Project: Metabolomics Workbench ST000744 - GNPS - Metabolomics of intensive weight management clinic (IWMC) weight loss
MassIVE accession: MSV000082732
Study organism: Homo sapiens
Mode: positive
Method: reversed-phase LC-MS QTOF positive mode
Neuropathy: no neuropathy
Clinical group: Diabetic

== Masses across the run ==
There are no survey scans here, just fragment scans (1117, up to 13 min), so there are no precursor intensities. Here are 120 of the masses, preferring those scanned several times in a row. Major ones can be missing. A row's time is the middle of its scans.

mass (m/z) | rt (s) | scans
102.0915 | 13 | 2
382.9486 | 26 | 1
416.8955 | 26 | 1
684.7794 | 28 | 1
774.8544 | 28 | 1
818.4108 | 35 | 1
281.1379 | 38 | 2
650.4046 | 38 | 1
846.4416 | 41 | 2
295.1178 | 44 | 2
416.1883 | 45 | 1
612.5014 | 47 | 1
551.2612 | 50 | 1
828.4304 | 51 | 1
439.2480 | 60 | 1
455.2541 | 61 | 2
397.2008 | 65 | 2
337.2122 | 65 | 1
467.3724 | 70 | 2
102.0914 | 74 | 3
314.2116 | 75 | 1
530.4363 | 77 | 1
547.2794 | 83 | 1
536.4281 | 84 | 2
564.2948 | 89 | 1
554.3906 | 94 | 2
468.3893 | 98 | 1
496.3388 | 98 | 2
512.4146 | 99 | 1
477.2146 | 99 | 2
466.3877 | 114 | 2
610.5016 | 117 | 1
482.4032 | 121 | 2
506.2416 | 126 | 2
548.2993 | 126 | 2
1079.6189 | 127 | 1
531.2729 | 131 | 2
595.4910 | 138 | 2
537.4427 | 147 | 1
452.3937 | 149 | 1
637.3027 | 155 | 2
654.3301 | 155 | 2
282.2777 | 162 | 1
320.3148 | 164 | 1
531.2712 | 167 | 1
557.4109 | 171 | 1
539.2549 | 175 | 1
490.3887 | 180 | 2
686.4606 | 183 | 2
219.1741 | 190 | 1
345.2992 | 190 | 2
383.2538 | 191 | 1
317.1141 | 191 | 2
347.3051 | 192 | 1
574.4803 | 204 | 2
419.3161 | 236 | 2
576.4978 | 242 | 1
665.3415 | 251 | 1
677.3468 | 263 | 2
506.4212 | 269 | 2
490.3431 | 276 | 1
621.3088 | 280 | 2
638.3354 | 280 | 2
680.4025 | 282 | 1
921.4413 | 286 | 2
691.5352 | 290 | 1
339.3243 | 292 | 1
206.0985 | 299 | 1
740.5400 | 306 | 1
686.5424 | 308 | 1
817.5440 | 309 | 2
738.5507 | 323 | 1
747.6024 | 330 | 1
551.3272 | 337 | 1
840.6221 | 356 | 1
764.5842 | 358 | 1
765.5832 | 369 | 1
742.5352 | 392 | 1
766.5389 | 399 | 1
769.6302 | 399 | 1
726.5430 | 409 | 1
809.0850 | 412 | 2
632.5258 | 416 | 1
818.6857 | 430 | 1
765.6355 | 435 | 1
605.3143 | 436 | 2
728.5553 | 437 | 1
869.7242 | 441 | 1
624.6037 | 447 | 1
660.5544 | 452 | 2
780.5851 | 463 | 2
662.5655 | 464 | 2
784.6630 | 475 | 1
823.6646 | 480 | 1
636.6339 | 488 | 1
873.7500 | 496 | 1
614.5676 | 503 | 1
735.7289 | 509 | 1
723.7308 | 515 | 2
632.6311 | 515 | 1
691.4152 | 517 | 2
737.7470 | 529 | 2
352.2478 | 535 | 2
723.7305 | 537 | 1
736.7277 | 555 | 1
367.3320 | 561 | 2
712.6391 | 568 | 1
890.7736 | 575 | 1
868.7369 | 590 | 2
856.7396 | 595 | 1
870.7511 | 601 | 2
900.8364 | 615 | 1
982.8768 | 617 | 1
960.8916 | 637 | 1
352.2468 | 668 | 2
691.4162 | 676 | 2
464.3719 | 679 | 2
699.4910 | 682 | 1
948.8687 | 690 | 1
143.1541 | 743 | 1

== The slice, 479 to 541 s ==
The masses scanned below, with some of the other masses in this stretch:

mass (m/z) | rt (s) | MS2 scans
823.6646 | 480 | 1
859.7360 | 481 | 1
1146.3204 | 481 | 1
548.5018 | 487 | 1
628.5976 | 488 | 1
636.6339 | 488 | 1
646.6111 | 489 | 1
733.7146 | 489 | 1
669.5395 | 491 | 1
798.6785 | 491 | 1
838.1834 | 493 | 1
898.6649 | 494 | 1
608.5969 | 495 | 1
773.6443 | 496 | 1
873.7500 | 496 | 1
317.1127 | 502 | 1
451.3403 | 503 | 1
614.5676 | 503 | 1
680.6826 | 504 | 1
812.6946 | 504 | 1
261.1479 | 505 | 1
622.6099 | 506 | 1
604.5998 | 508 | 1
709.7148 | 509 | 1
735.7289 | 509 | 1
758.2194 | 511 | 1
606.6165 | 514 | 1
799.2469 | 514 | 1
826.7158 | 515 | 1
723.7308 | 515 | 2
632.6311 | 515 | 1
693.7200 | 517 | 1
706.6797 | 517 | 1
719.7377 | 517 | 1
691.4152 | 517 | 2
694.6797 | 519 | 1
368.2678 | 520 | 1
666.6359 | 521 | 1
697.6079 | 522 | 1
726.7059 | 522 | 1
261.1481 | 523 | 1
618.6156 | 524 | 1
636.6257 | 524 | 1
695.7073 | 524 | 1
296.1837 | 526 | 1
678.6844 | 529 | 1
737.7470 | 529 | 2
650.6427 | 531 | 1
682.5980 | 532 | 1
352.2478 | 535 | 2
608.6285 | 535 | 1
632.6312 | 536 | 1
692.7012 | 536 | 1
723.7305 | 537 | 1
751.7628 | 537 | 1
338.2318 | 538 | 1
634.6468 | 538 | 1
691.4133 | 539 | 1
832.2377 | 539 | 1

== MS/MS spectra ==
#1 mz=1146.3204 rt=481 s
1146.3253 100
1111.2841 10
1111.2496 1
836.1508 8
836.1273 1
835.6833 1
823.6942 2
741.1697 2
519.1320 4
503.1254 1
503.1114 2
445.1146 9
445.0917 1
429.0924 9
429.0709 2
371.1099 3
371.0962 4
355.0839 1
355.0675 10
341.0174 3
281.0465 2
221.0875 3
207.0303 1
Likely siloxane background ion.

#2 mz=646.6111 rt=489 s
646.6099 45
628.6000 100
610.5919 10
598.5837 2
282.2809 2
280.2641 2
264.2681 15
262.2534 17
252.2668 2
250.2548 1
The ion is C42H80NO3+. Likely class: Sphingolipids.
Assigned peaks:
m/z 262.2534 C18H32N+
m/z 264.2681 C18H34N+
m/z 610.5919 C42H76NO+ (2 H2O lost)
m/z 628.6000 C42H78NO2+ (H2O lost)
m/z 646.6099 precursor

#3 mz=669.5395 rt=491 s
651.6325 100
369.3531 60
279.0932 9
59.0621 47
The ion is C41H74NaO5+. This ion alone may not settle the call.

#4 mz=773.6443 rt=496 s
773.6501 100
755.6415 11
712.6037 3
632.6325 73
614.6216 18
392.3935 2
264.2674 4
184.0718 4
The ion is C44H90N2O6P+. Likely class: Organic phosphoric acids and derivatives.
Assigned peaks:
m/z 184.0718 C5H15NO4P+
m/z 264.2674 C18H34N+
m/z 614.6216 C42H80NO+
m/z 632.6325 C42H82NO2+ (C2H8NO4P lost)
m/z 712.6037 C42H83NO5P+ (C2H7NO lost)
m/z 755.6415 C44H88N2O5P+ (H2O lost)
m/z 773.6501 precursor

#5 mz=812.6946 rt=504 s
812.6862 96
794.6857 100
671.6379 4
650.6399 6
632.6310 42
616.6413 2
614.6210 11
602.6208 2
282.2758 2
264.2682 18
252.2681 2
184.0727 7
Tentative: HexCer 18:1;O2/24:0 (C48H93NO8, [M+H]+). (hexosylceramide).
Assigned peaks:
m/z 252.2681 C17H34N+
m/z 264.2682 C18H34N+
m/z 602.6208 C41H80NO+
m/z 616.6413 C42H82NO+ (C6H12O7 lost)
m/z 632.6310 C42H82NO2+ (C6H12O6 lost)
m/z 671.6379 C45H83O3+
m/z 794.6857 C48H92NO7+ (H2O lost)

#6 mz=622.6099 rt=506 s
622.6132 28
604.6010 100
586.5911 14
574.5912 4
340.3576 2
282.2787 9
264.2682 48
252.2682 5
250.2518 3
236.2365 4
[M+H]+ of Cer 18:1;O2/22:0, C40H79NO3 (rule-based lipid annotation).
Assigned peaks:
m/z 252.2682 C17H34N+
m/z 264.2682 C18H34N+
m/z 282.2787 C18H36NO+
m/z 574.5912 C39H76NO+ (CH4O2 lost)
m/z 586.5911 C40H76NO+ (2 H2O lost)
m/z 604.6010 C40H78NO2+ (H2O lost)
m/z 622.6132 precursor

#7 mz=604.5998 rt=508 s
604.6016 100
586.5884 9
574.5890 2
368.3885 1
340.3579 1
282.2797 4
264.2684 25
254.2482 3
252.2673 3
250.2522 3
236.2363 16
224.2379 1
Elutes with scan 6, and the two masses fit one molecule, C40H79NO3, as [M+H]+ there and [M+H-H2O]+ here. That would make the ion C40H78NO2+.
Assigned peaks:
m/z 224.2379 C15H30N+
m/z 236.2363 C16H30N+
m/z 250.2522 C17H32N+
m/z 252.2673 C17H34N+
m/z 254.2482 C16H32NO+
m/z 264.2684 C18H34N+
m/z 282.2797 C18H36NO+
m/z 574.5890 C39H76NO+ (CH2O lost)
m/z 586.5884 C40H76NO+ (H2O lost)
m/z 604.6016 precursor

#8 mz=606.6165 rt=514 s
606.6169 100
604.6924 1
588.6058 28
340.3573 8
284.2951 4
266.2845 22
The ion is C40H80NO2+. Likely class: Sphingolipids.
Assigned peaks:
m/z 266.2845 C18H36N+
m/z 284.2951 C18H38NO+
m/z 340.3573 C22H46NO+
m/z 588.6058 C40H78NO+ (H2O lost)
m/z 606.6169 precursor

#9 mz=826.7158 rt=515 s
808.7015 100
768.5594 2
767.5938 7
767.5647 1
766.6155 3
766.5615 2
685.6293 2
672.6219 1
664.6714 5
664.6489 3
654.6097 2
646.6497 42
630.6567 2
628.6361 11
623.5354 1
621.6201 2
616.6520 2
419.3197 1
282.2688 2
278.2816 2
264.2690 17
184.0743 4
C49H96NO8+; most likely C49H95NO8 as [M+H]+. No structure assigned. Likely class: Sphingolipids.
Assigned peaks:
m/z 264.2690 C18H34N+
m/z 628.6361 C43H82NO+ (C6H14O7 lost)
m/z 646.6497 C43H84NO2+ (C6H12O6 lost)
m/z 808.7015 C49H94NO7+ (H2O lost)

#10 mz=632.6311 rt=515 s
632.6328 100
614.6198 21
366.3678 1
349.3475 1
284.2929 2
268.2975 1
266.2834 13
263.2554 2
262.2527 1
The ion is C42H82NO2+.
Assigned peaks:
m/z 262.2527 C18H32N+
m/z 266.2834 C18H36N+
m/z 284.2929 C18H38NO+
m/z 614.6198 C42H80NO+ (H2O lost)
m/z 632.6328 precursor

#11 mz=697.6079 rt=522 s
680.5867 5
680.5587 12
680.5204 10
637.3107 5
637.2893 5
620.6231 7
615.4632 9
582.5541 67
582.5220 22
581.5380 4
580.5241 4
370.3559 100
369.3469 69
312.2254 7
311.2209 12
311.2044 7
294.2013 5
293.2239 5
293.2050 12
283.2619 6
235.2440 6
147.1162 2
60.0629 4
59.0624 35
The ion is C41H81N2O6+. This ion alone may not settle the call.
Assigned peaks:
m/z 283.2619 C18H35O2+
m/z 293.2050 C13H29N2O5+
m/z 311.2209 C18H31O4+
m/z 369.3469 C22H45N2O2+
m/z 581.5380 C39H69N2O+
m/z 582.5220 C39H68NO2+
m/z 680.5867 C41H78NO6+ (NH3 lost)

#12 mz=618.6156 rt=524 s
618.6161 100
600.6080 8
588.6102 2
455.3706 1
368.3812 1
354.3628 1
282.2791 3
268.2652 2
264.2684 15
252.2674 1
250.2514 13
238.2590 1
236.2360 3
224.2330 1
The ion is C41H80NO2+. Likely class: Sphingolipids.
Assigned peaks:
m/z 236.2360 C16H30N+
m/z 250.2514 C17H32N+
m/z 252.2674 C17H34N+
m/z 264.2684 C18H34N+
m/z 268.2652 C17H34NO+
m/z 282.2791 C18H36NO+
m/z 588.6102 C40H78NO+ (CH2O lost)
m/z 600.6080 C41H78NO+ (H2O lost)
m/z 618.6161 precursor

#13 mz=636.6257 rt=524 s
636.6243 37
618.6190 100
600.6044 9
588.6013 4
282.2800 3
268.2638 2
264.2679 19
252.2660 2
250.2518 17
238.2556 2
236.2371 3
C41H82NO3+; most likely C41H81NO3 as [M+H]+. No structure assigned. Likely class: Sphingolipids.
Assigned peaks:
m/z 250.2518 C17H32N+
m/z 264.2679 C18H34N+
m/z 600.6044 C41H78NO+ (2 H2O lost)
m/z 618.6190 C41H80NO2+ (H2O lost)
m/z 636.6243 precursor

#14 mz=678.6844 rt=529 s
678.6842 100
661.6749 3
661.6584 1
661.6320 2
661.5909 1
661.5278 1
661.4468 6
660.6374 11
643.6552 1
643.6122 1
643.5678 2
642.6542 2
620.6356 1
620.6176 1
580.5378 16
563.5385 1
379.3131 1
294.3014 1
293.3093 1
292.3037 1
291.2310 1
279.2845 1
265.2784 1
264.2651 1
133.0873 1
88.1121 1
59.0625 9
Likely inorganic or metal-containing ion. A better scan would help confirm this.

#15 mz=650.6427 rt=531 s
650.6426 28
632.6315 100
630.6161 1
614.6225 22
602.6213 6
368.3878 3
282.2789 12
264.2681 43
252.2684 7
Cer 18:1;O2/24:0, C42H83NO3, [M+H]+; ceramide by its class-specific fragments.
Assigned peaks:
m/z 252.2684 C17H34N+
m/z 264.2681 C18H34N+
m/z 282.2789 C18H36NO+
m/z 602.6213 C41H80NO+ (CH4O2 lost)
m/z 614.6225 C42H80NO+ (2 H2O lost)
m/z 632.6315 C42H82NO2+ (H2O lost)
m/z 650.6426 precursor

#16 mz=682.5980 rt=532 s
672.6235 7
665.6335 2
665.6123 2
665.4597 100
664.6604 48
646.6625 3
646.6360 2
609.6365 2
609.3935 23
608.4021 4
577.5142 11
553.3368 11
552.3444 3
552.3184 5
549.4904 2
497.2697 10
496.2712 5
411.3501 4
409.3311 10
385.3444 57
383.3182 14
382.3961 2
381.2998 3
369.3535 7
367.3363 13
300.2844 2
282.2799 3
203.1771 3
The ion is C41H80NO6+.

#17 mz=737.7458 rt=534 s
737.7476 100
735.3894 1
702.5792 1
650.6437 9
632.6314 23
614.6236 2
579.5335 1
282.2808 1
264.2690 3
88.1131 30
By mass alone: 88.1131 C5H14N+. Formula candidates: C47H97N2O3+, score 0.39. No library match.

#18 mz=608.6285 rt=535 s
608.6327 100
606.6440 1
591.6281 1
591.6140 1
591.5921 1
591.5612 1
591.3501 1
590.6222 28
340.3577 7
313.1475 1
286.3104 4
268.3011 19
C40H82NO2+; most likely C40H81NO2 as [M+H]+. No structure assigned. Likely class: Fatty Acyls.
Assigned peaks:
m/z 268.3011 C18H38N+
m/z 286.3104 C18H40NO+
m/z 340.3577 C22H46NO+
m/z 590.6222 C40H80NO+ (H2O lost)
m/z 608.6327 precursor

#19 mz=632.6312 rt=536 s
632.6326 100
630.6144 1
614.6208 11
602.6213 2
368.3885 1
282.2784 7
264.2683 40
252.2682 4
Elutes with scan 15, and together they fit one molecule, C42H83NO3, as [M+H]+ there and [M+H-H2O]+ here. The ion is then C42H82NO2+.
Assigned peaks:
m/z 252.2682 C17H34N+
m/z 264.2683 C18H34N+
m/z 282.2784 C18H36NO+
m/z 602.6213 C41H80NO+ (CH2O lost)
m/z 614.6208 C42H80NO+ (H2O lost)
m/z 632.6326 precursor

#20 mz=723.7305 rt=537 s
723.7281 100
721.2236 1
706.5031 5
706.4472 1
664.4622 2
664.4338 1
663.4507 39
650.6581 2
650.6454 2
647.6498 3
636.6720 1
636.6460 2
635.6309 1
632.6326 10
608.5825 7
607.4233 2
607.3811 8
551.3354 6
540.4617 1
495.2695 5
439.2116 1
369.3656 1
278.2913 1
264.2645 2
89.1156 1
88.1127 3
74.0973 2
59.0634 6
By mass alone: 88.1127 C5H14N+, 74.0973 C4H12N+. No confident formula. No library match.

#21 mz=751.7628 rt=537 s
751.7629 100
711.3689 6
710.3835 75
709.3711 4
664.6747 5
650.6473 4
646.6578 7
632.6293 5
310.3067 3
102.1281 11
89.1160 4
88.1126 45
By mass alone: 102.1281 C6H16N+, 88.1126 C5H14N+. No confident formula. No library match.

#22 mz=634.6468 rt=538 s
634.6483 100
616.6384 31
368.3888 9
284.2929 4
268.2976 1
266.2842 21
The ion is C42H84NO2+.
Assigned peaks:
m/z 266.2842 C18H36N+
m/z 284.2929 C18H38NO+
m/z 368.3888 C24H50NO+
m/z 616.6384 C42H82NO+ (H2O lost)
m/z 634.6483 precursor

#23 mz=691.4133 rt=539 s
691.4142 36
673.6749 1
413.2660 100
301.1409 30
Best ion formula, uncertain: C40H60NaO8+. A better scan would help confirm this.

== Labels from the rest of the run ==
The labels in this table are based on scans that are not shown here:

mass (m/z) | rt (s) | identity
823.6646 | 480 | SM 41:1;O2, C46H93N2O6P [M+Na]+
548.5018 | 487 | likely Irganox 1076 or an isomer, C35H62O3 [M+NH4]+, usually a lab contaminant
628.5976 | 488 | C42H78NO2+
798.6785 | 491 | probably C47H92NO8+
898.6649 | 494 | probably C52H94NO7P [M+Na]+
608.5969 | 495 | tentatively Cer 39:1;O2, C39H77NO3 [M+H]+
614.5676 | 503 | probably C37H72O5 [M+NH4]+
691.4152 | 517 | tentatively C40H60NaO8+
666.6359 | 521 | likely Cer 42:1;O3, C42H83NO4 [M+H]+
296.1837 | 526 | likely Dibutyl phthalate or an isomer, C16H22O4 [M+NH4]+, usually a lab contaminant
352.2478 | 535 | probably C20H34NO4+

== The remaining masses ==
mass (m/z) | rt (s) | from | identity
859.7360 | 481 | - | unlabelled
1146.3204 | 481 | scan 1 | probably a siloxane background ion
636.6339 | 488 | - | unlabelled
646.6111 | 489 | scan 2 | C42H80NO3+
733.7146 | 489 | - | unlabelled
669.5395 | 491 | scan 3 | probably C41H74NaO5+
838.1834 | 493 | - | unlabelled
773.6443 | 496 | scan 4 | C44H90N2O6P+
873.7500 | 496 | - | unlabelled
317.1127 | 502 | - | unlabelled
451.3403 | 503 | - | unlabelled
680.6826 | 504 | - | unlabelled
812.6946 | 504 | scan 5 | tentatively HexCer 18:1;O2/24:0 or an isomer, C48H93NO8 [M+H]+
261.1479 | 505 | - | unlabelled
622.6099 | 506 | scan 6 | Cer 18:1;O2/22:0, C40H79NO3 [M+H]+
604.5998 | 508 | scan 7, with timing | probably [M+H-H2O]+ of the molecule that gives 622.6099 (Cer 18:1;O2/22:0)
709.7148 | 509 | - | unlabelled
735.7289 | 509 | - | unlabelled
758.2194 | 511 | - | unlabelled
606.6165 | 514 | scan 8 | C40H80NO2+
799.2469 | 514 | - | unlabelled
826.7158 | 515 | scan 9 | probably C49H95NO8 [M+H]+
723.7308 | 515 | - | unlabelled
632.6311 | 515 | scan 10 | C42H82NO2+
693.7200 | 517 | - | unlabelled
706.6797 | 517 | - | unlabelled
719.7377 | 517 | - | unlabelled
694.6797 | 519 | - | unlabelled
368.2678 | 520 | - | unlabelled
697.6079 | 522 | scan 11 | probably C41H81N2O6+
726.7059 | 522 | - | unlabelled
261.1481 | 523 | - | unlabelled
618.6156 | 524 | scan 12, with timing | probably [M+H-H2O]+ of the molecule that gives 636.6257 (C41H81NO3)
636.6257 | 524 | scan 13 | probably C41H81NO3 [M+H]+
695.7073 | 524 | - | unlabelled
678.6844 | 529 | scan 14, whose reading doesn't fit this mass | unlabelled
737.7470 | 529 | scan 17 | unlabelled
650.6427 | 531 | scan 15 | Cer 18:1;O2/24:0, C42H83NO3 [M+H]+
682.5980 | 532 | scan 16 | probably C41H80NO6+
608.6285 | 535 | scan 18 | probably C40H81NO2 [M+H]+
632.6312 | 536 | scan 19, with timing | probably [M+H-H2O]+ of the molecule that gives 650.6427 (Cer 18:1;O2/24:0)
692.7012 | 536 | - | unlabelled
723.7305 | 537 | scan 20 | unlabelled
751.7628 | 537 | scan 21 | unlabelled
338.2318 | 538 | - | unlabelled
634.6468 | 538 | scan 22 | C42H84NO2+
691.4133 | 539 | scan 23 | tentatively C40H60NaO8+
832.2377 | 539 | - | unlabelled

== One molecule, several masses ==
- At 506 s, 2 masses probably come from one molecule, Cer 18:1;O2/22:0 (C40H79NO3): 622.6099 [M+H]+ and 604.5998 [M+H-H2O]+.
- At 524 s, 2 masses probably come from one molecule, C41H81NO3: 636.6257 [M+H]+ and 618.6156 [M+H-H2O]+.
- At 531 s, 2 masses probably come from one molecule, Cer 18:1;O2/24:0 (C42H83NO3): 650.6427 [M+H]+ and 632.6312 [M+H-H2O]+.